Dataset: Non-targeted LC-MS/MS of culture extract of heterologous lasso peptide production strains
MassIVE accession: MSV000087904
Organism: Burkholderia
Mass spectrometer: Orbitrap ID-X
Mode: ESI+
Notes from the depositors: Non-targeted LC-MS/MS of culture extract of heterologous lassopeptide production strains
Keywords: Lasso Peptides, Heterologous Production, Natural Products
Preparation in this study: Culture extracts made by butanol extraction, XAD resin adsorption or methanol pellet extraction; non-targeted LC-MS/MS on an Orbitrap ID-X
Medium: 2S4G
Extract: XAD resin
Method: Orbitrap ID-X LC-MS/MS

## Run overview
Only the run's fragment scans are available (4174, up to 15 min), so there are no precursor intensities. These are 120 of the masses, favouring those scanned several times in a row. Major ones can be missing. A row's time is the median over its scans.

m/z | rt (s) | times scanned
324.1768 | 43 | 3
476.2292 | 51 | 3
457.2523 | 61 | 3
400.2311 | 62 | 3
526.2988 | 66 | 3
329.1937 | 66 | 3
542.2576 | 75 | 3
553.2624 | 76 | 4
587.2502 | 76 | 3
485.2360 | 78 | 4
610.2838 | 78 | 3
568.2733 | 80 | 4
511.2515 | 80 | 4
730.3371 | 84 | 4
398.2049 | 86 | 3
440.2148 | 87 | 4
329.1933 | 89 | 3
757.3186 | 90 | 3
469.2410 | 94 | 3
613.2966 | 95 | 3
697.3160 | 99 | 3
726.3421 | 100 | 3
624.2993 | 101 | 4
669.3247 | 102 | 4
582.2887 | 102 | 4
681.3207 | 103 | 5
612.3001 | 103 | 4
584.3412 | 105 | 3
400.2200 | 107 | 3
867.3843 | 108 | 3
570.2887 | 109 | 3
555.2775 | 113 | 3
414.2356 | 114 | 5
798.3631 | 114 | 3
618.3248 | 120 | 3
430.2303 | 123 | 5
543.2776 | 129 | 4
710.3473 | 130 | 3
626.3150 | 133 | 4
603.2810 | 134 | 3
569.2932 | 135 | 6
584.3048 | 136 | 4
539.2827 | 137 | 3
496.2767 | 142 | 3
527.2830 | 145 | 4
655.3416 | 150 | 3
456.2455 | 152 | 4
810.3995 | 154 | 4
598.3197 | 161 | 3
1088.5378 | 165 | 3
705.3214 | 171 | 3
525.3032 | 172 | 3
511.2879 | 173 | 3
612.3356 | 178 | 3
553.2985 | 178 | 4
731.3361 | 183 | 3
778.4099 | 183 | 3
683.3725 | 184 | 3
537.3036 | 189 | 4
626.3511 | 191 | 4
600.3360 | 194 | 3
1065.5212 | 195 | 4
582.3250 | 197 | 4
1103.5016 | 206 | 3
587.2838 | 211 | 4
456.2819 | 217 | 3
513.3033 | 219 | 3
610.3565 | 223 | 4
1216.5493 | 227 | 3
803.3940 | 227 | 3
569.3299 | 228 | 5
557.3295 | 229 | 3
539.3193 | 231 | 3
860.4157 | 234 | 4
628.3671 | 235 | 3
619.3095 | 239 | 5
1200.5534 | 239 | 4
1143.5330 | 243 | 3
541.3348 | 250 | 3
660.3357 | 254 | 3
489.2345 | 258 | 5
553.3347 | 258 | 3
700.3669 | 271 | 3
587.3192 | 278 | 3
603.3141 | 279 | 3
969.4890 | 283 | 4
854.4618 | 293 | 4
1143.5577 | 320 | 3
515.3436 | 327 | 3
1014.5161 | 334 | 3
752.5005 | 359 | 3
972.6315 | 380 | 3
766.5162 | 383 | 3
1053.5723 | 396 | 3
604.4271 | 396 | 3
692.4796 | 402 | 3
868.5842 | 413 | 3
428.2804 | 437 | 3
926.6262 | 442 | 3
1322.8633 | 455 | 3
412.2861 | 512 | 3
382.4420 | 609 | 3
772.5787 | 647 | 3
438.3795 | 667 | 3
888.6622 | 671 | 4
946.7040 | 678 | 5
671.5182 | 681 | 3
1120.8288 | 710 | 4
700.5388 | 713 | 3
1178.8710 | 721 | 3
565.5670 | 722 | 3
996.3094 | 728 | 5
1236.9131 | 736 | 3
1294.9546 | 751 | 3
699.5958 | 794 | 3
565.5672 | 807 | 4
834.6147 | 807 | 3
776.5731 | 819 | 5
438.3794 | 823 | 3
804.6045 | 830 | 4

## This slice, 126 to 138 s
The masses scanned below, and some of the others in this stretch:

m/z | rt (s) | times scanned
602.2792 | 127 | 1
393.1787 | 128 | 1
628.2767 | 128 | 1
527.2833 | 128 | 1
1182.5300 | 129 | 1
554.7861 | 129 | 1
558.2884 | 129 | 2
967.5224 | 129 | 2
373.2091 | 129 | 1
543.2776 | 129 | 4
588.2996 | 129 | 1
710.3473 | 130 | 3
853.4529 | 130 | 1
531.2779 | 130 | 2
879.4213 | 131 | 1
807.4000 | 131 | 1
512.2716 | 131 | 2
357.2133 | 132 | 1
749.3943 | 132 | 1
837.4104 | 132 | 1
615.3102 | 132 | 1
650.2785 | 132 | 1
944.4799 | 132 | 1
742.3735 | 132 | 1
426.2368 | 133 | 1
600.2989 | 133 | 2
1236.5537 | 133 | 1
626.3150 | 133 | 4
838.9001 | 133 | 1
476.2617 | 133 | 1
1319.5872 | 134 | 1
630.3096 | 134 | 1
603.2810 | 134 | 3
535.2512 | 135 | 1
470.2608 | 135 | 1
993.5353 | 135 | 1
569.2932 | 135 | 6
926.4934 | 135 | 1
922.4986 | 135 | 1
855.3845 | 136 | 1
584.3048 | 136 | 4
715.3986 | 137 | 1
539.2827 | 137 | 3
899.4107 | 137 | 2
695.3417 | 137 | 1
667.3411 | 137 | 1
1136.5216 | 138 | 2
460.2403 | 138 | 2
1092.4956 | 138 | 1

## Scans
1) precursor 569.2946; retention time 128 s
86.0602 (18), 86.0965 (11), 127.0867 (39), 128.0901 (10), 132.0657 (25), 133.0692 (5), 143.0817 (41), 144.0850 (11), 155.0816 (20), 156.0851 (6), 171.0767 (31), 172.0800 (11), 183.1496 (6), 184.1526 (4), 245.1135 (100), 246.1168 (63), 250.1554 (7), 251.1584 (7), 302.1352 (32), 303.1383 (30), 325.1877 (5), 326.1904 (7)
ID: Likely formula C25H40N6O9 ([M+H]+, ion C25H41N6O9+). Estimated probability 0.93.
Fragment ions: 86.0602 = C4H8NO+; 86.0965 = C5H12N+; 132.0657 = C5H10NO3+; 143.0817 = C6H11N2O2+; 171.0767 = C7H11N2O3+; 183.1496 = C10H19N2O+; 245.1135 = C10H17N2O5+; 250.1554 = C13H20N3O2+; 302.1352 = C12H20N3O6+; 303.1383 = C21H19O2+; 325.1877 = C15H25N4O4+

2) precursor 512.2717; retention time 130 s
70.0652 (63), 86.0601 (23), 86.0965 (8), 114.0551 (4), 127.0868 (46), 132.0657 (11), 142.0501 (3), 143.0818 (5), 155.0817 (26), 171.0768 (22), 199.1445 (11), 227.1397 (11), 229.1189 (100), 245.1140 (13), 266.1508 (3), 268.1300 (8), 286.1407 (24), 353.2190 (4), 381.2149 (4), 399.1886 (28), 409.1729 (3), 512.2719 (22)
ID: Likely formula C23H37N5O8 ([M+H]+, ion C23H38N5O8+). Estimated probability 0.97.
Fragment ions: 70.0652 = C4H8N+; 86.0601 = C4H8NO+; 86.0965 = C5H12N+; 114.0551 = C5H8NO2+; 132.0657 = C5H10NO3+; 143.0818 = C6H11N2O2+; 171.0768 = C7H11N2O3+; 199.1445 = C10H19N2O2+; 227.1397 = C11H19N2O3+; 229.1189 = C10H17N2O4+; 245.1140 = C10H17N2O5+; 268.1300 = C12H18N3O4+; 286.1407 = C12H20N3O5+; 353.2190 = C17H29N4O4+; 399.1886 = C17H27N4O7+; 512.2719 = C23H38N5O8+ precursor

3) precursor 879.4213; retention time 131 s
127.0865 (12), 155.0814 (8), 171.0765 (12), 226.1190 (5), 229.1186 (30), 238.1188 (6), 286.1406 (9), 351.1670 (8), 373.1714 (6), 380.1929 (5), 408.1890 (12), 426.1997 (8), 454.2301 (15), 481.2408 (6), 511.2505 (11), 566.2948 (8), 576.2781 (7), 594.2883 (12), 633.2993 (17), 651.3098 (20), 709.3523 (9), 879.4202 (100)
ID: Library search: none. Formula: undetermined. Low-mass fragments fit 171.0765 C7H11N2O3+.

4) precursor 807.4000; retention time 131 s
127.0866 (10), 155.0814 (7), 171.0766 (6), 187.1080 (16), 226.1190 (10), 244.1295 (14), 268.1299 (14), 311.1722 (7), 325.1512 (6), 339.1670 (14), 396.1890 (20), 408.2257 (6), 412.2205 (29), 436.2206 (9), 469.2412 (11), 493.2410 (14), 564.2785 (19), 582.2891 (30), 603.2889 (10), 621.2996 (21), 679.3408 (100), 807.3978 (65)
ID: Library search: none. Formula: undetermined. Low-mass fragments fit 171.0766 C7H11N2O3+.

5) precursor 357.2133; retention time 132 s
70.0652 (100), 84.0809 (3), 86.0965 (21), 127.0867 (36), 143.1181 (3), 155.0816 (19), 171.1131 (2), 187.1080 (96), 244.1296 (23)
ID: Likely formula C16H28N4O5 ([M+H]+, ion C16H29N4O5+). Estimated probability 1.00.
Fragment ions: 70.0652 = C4H8N+; 86.0965 = C5H12N+; 187.1080 = C8H15N2O3+; 244.1296 = C10H18N3O4+
Ranked candidates for C16H28N4O5 [M+H]+: CCC(C)C(N)C(=O)NCC(=O)N1CCCC1C(=O)NC(C)C(=O)O (in silico), p=20%; something else, p=80%

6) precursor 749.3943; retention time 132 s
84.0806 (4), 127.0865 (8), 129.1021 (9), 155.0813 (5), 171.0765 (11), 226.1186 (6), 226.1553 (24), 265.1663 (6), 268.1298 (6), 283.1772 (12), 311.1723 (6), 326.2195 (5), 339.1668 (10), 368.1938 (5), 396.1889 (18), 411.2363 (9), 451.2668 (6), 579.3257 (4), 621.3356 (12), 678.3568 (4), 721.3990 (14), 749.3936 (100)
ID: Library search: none. Tentative formulas, best first: C32H57N6O14+ 0.11. Mass differences fit CO to 721.3990. Low-mass fragments fit 171.0765 C7H11N2O3+, 129.1021 C6H13N2O+, 84.0806 C5H10N+.

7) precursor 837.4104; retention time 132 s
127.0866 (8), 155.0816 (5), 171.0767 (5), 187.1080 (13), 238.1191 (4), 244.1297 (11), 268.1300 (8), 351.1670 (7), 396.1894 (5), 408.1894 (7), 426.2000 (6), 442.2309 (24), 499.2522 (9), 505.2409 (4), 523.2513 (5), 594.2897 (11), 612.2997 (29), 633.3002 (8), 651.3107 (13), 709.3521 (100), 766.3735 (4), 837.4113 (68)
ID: Likely formula C36H56N10O13 ([M+H]+, ion C36H57N10O13+). Estimated probability 0.78.
Fragment ions: 171.0767 = C7H11N2O3+; 187.1080 = C8H15N2O3+; 238.1191 = C11H16N3O3+; 766.3735 = C33H52N9O12+ (C3H5NO lost); 837.4113 = C36H57N10O13+ precursor

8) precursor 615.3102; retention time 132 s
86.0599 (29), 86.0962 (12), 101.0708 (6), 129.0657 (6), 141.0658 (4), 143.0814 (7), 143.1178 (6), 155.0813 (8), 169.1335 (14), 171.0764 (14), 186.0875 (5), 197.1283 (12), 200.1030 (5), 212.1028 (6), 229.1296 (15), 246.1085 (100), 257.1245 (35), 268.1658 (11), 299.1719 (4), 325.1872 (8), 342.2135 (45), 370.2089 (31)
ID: Best ion formula, uncertain: C25H43N8O10+. Estimated probability 0.65.
Fragment ions: 86.0599 = C4H8NO+; 86.0962 = C5H12N+; 101.0708 = C4H9N2O+; 129.0657 = C5H9N2O2+; 141.0658 = C6H9N2O2+; 143.0814 = C6H11N2O2+; 143.1178 = C7H15N2O+; 169.1335 = C9H17N2O+; 171.0764 = C7H11N2O3+; 186.0875 = C7H12N3O3+; 197.1283 = C10H17N2O2+; 200.1030 = C8H14N3O3+; 212.1028 = C9H14N3O3+; 229.1296 = C9H17N4O3+; 246.1085 = C9H16N3O5+; 257.1245 = C10H17N4O4+; 268.1658 = C13H22N3O3+

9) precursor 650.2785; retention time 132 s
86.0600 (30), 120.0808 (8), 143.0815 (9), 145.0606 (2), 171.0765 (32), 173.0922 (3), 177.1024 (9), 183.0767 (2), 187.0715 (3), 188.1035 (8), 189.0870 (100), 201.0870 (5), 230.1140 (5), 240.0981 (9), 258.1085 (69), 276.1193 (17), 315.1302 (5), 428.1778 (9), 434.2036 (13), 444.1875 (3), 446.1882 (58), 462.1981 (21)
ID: Likely formula C28H39N7O11 ([M+H]+, ion C28H40N7O11+). Estimated probability 0.96.
Fragment ions: 86.0600 = C4H8NO+; 120.0808 = C8H10N+; 143.0815 = C6H11N2O2+; 171.0765 = C7H11N2O3+; 177.1024 = C10H13N2O+; 188.1035 = C7H14N3O3+; 189.0870 = C7H13N2O4+; 201.0870 = C8H13N2O4+; 230.1140 = C9H16N3O4+; 240.0981 = C10H14N3O4+; 258.1085 = C10H16N3O5+; 428.1778 = C17H26N5O8+; 446.1882 = C17H28N5O9+

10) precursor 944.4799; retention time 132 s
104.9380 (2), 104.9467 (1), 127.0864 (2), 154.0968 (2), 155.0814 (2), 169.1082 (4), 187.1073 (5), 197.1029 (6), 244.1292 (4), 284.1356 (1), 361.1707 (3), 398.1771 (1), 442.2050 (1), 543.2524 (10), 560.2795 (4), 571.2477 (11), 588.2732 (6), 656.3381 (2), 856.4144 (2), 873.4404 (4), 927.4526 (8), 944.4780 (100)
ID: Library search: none. Formula: undetermined. Mass differences fit NH3 to 927.4526. Low-mass fragments fit 169.1082 C7H13N4O+.

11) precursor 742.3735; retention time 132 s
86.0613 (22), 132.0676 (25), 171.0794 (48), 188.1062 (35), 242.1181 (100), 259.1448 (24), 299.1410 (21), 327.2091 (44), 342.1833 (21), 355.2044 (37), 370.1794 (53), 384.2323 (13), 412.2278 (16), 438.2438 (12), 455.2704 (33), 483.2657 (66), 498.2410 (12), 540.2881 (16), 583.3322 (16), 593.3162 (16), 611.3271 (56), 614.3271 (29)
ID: Formula only (level 4): C40H48FN7O6, [M+H]+.
Fragment ions: 327.2091 = C17H28FN2O3+; 583.3322 = C37H44FN2O3+

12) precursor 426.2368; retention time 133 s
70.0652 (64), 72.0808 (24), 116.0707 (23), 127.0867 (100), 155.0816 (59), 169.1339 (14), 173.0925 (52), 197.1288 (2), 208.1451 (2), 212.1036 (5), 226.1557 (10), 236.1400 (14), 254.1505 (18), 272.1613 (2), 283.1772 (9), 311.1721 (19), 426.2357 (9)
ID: [M+H]+ of C19H31N5O6; probably CC(C)C(NC(=O)C1CCCN1C(=O)CN)C(=O)NCC(=O)N1CCCC1C(=O)O or a near isomer. Estimated probability 0.74.
Fragment ions: 70.0652 = C4H8N+; 72.0808 = C4H10N+; 116.0707 = C5H10NO2+; 169.1339 = C9H17N2O+; 173.0925 = C7H13N2O3+; 212.1036 = C9H14N3O3+; 226.1557 = C11H20N3O2+; 236.1400 = C12H18N3O2+; 254.1505 = C12H20N3O3+; 283.1772 = C13H23N4O3+; 311.1721 = C14H23N4O4+; 426.2357 = C19H32N5O6+ precursor

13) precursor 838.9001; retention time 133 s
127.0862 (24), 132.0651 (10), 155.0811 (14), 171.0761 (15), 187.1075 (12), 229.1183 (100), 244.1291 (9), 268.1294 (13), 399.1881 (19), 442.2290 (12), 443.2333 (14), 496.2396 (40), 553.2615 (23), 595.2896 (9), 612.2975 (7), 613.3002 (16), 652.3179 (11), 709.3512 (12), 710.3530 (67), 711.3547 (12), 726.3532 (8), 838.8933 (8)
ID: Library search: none. Formula: undetermined. Low-mass fragments fit 171.0761 C7H11N2O3+, 132.0651 C5H10NO3+.

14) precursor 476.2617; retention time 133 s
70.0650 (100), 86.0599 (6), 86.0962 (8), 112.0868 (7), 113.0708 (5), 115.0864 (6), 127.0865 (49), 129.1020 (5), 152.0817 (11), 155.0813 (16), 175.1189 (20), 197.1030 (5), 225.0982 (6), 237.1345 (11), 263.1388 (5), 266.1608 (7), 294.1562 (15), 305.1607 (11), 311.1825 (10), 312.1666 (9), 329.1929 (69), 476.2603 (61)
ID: Likely formula C22H33N7O5 ([M+H]+, ion C22H34N7O5+). Estimated probability 0.82. Likely class: Polypeptides.
Fragment ions: 70.0650 = C4H8N+; 86.0599 = C4H8NO+; 86.0962 = C5H12N+; 112.0868 = C5H10N3+; 113.0708 = C5H9N2O+; 115.0864 = C5H11N2O+; 129.1020 = C6H13N2O+; 152.0817 = C7H10N3O+; 175.1189 = C6H15N4O2+; 197.1030 = C8H13N4O2+; 225.0982 = C9H13N4O3+; 237.1345 = C11H17N4O2+; 263.1388 = C14H19N2O3+; 266.1608 = C12H20N5O2+; 294.1562 = C13H20N5O3+; 305.1607 = C15H21N4O3+; 311.1825 = C13H23N6O3+; 312.1666 = C13H22N5O4+; 329.1929 = C13H25N6O4+; 476.2603 = C22H34N7O5+ precursor

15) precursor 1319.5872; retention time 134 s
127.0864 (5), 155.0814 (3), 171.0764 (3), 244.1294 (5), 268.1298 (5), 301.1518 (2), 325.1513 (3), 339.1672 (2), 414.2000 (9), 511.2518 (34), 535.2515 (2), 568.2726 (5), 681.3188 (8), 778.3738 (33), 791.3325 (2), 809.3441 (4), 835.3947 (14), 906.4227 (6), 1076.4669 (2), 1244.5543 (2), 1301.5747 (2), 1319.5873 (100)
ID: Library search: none. Formula: undetermined. Low-mass fragments fit 171.0764 C7H11N2O3+.

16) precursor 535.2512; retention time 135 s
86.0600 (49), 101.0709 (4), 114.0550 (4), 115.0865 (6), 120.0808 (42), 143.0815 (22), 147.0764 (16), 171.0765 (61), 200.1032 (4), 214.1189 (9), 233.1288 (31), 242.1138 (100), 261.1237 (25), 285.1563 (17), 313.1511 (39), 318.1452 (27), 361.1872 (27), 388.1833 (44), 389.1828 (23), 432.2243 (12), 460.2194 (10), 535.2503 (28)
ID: Likely formula C24H34N6O8 ([M+H]+, ion C24H35N6O8+). Estimated probability 0.99.
Fragment ions: 86.0600 = C4H8NO+; 101.0709 = C4H9N2O+; 114.0550 = C5H8NO2+; 115.0865 = C5H11N2O+; 120.0808 = C8H10N+; 143.0815 = C6H11N2O2+; 147.0764 = C5H11N2O3+; 171.0765 = C7H11N2O3+; 200.1032 = C8H14N3O3+; 214.1189 = C9H16N3O3+; 233.1288 = C13H17N2O2+; 242.1138 = C10H16N3O4+; 261.1237 = C14H17N2O3+; 285.1563 = C12H21N4O4+; 313.1511 = C13H21N4O5+; 318.1452 = C16H20N3O4+; 388.1833 = C15H26N5O7+; 389.1828 = C19H25N4O5+; 432.2243 = C21H30N5O5+; 460.2194 = C22H30N5O6+ (C2H5NO2 lost); 535.2503 = C24H35N6O8+ precursor
Ranked candidates for C24H34N6O8 [M+H]+: CC(NC(=O)CNC(=O)C1CC(O)CN1C(=O)C(N)Cc1ccccc1)C(=O)NC(C)C(=O)NCC(=O)O (in silico), p=21%; something else, p=79%

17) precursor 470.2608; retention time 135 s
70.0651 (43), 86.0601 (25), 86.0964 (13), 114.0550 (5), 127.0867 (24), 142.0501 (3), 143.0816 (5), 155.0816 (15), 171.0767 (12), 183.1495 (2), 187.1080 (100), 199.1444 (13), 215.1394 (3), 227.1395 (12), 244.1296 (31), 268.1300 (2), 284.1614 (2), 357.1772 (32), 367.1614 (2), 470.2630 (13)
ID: Likely formula C21H35N5O7 ([M+H]+, ion C21H36N5O7+). Estimated probability 0.81.
Fragment ions: 70.0651 = C4H8N+; 86.0601 = C4H8NO+; 86.0964 = C5H12N+; 114.0550 = C5H8NO2+; 143.0816 = C6H11N2O2+; 171.0767 = C7H11N2O3+; 187.1080 = C8H15N2O3+; 199.1444 = C10H19N2O2+; 227.1395 = C11H19N2O3+; 244.1296 = C10H18N3O4+; 357.1772 = C15H25N4O6+; 470.2630 = C21H36N5O7+ precursor

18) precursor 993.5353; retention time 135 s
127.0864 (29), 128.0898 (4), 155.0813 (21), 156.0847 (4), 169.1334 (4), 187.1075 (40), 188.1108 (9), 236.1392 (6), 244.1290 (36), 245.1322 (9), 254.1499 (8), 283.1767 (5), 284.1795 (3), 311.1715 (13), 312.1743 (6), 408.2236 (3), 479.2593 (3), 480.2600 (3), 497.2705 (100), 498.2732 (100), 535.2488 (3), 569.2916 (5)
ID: Likely formula C22H36N6O7 ([2M+H]+, ion C44H73N12O14+). This ion alone may not settle the call. Estimated probability 0.72.
Fragment ions: 187.1075 = C8H15N2O3+; 236.1392 = C12H18N3O2+; 244.1290 = C10H18N3O4+; 254.1499 = C12H20N3O3+; 283.1767 = C13H23N4O3+

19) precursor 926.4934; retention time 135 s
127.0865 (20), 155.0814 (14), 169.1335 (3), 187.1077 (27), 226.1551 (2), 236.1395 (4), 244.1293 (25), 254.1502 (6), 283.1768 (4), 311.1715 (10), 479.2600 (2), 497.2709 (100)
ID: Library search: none. Formula: undetermined.

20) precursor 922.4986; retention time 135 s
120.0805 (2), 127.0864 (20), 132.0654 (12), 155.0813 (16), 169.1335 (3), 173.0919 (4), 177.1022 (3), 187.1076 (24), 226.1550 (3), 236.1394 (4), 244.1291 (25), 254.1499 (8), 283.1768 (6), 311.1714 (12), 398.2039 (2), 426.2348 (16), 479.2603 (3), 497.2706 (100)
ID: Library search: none. Formula: undetermined. Low-mass fragments fit 132.0654 C5H10NO3+.

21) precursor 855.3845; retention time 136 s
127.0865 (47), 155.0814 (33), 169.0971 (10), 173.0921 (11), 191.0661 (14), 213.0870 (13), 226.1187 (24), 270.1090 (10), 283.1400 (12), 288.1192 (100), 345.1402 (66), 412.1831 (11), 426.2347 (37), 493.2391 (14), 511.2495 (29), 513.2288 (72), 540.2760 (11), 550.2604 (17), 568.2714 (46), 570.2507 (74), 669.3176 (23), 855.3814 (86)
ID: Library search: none. Formula: undetermined. Low-mass fragments fit 173.0921 C7H13N2O3+, 169.0971 C8H13N2O2+.

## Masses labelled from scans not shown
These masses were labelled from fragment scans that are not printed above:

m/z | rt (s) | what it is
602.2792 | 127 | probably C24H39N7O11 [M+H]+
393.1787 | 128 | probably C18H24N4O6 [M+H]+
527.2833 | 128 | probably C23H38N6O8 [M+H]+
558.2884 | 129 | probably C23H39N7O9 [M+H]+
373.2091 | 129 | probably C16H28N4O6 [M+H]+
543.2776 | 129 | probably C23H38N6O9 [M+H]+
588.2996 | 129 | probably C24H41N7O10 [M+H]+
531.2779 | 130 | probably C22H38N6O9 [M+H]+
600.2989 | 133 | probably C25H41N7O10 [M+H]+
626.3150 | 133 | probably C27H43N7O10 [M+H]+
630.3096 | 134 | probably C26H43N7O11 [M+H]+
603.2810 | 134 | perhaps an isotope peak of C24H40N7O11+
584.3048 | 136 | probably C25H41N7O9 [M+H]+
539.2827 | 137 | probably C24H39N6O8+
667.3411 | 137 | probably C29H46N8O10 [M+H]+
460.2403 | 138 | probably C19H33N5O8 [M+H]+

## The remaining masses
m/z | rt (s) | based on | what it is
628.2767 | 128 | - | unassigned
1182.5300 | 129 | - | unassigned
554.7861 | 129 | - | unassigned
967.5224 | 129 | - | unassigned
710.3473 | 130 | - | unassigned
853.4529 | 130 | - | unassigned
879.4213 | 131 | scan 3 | unassigned
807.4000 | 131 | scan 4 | unassigned
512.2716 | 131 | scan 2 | probably C23H37N5O8 [M+H]+
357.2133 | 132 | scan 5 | probably C16H28N4O5 [M+H]+
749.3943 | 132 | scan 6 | unassigned
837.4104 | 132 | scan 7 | probably C36H56N10O13 [M+H]+
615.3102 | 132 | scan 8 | tentatively C25H43N8O10+
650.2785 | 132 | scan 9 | probably C28H39N7O11 [M+H]+
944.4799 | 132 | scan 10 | unassigned
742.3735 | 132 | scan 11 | probably C40H48FN7O6 [M+H]+
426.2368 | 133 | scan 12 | likely CC(C)C(NC(=O)C1CCCN1C(=O)CN)C(=O)NCC(=O)N1CCCC1C(=O)O or an isomer, C19H31N5O6 [M+H]+
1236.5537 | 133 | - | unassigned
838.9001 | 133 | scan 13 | unassigned
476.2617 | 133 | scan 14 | probably C22H33N7O5 [M+H]+
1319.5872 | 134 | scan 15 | unassigned
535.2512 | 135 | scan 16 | probably C24H34N6O8 [M+H]+
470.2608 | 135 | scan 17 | probably C21H35N5O7 [M+H]+
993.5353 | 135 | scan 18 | probably C22H36N6O7 [2M+H]+
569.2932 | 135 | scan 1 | probably C25H40N6O9 [M+H]+
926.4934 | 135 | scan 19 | unassigned
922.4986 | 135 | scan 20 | unassigned
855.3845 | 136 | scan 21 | unassigned
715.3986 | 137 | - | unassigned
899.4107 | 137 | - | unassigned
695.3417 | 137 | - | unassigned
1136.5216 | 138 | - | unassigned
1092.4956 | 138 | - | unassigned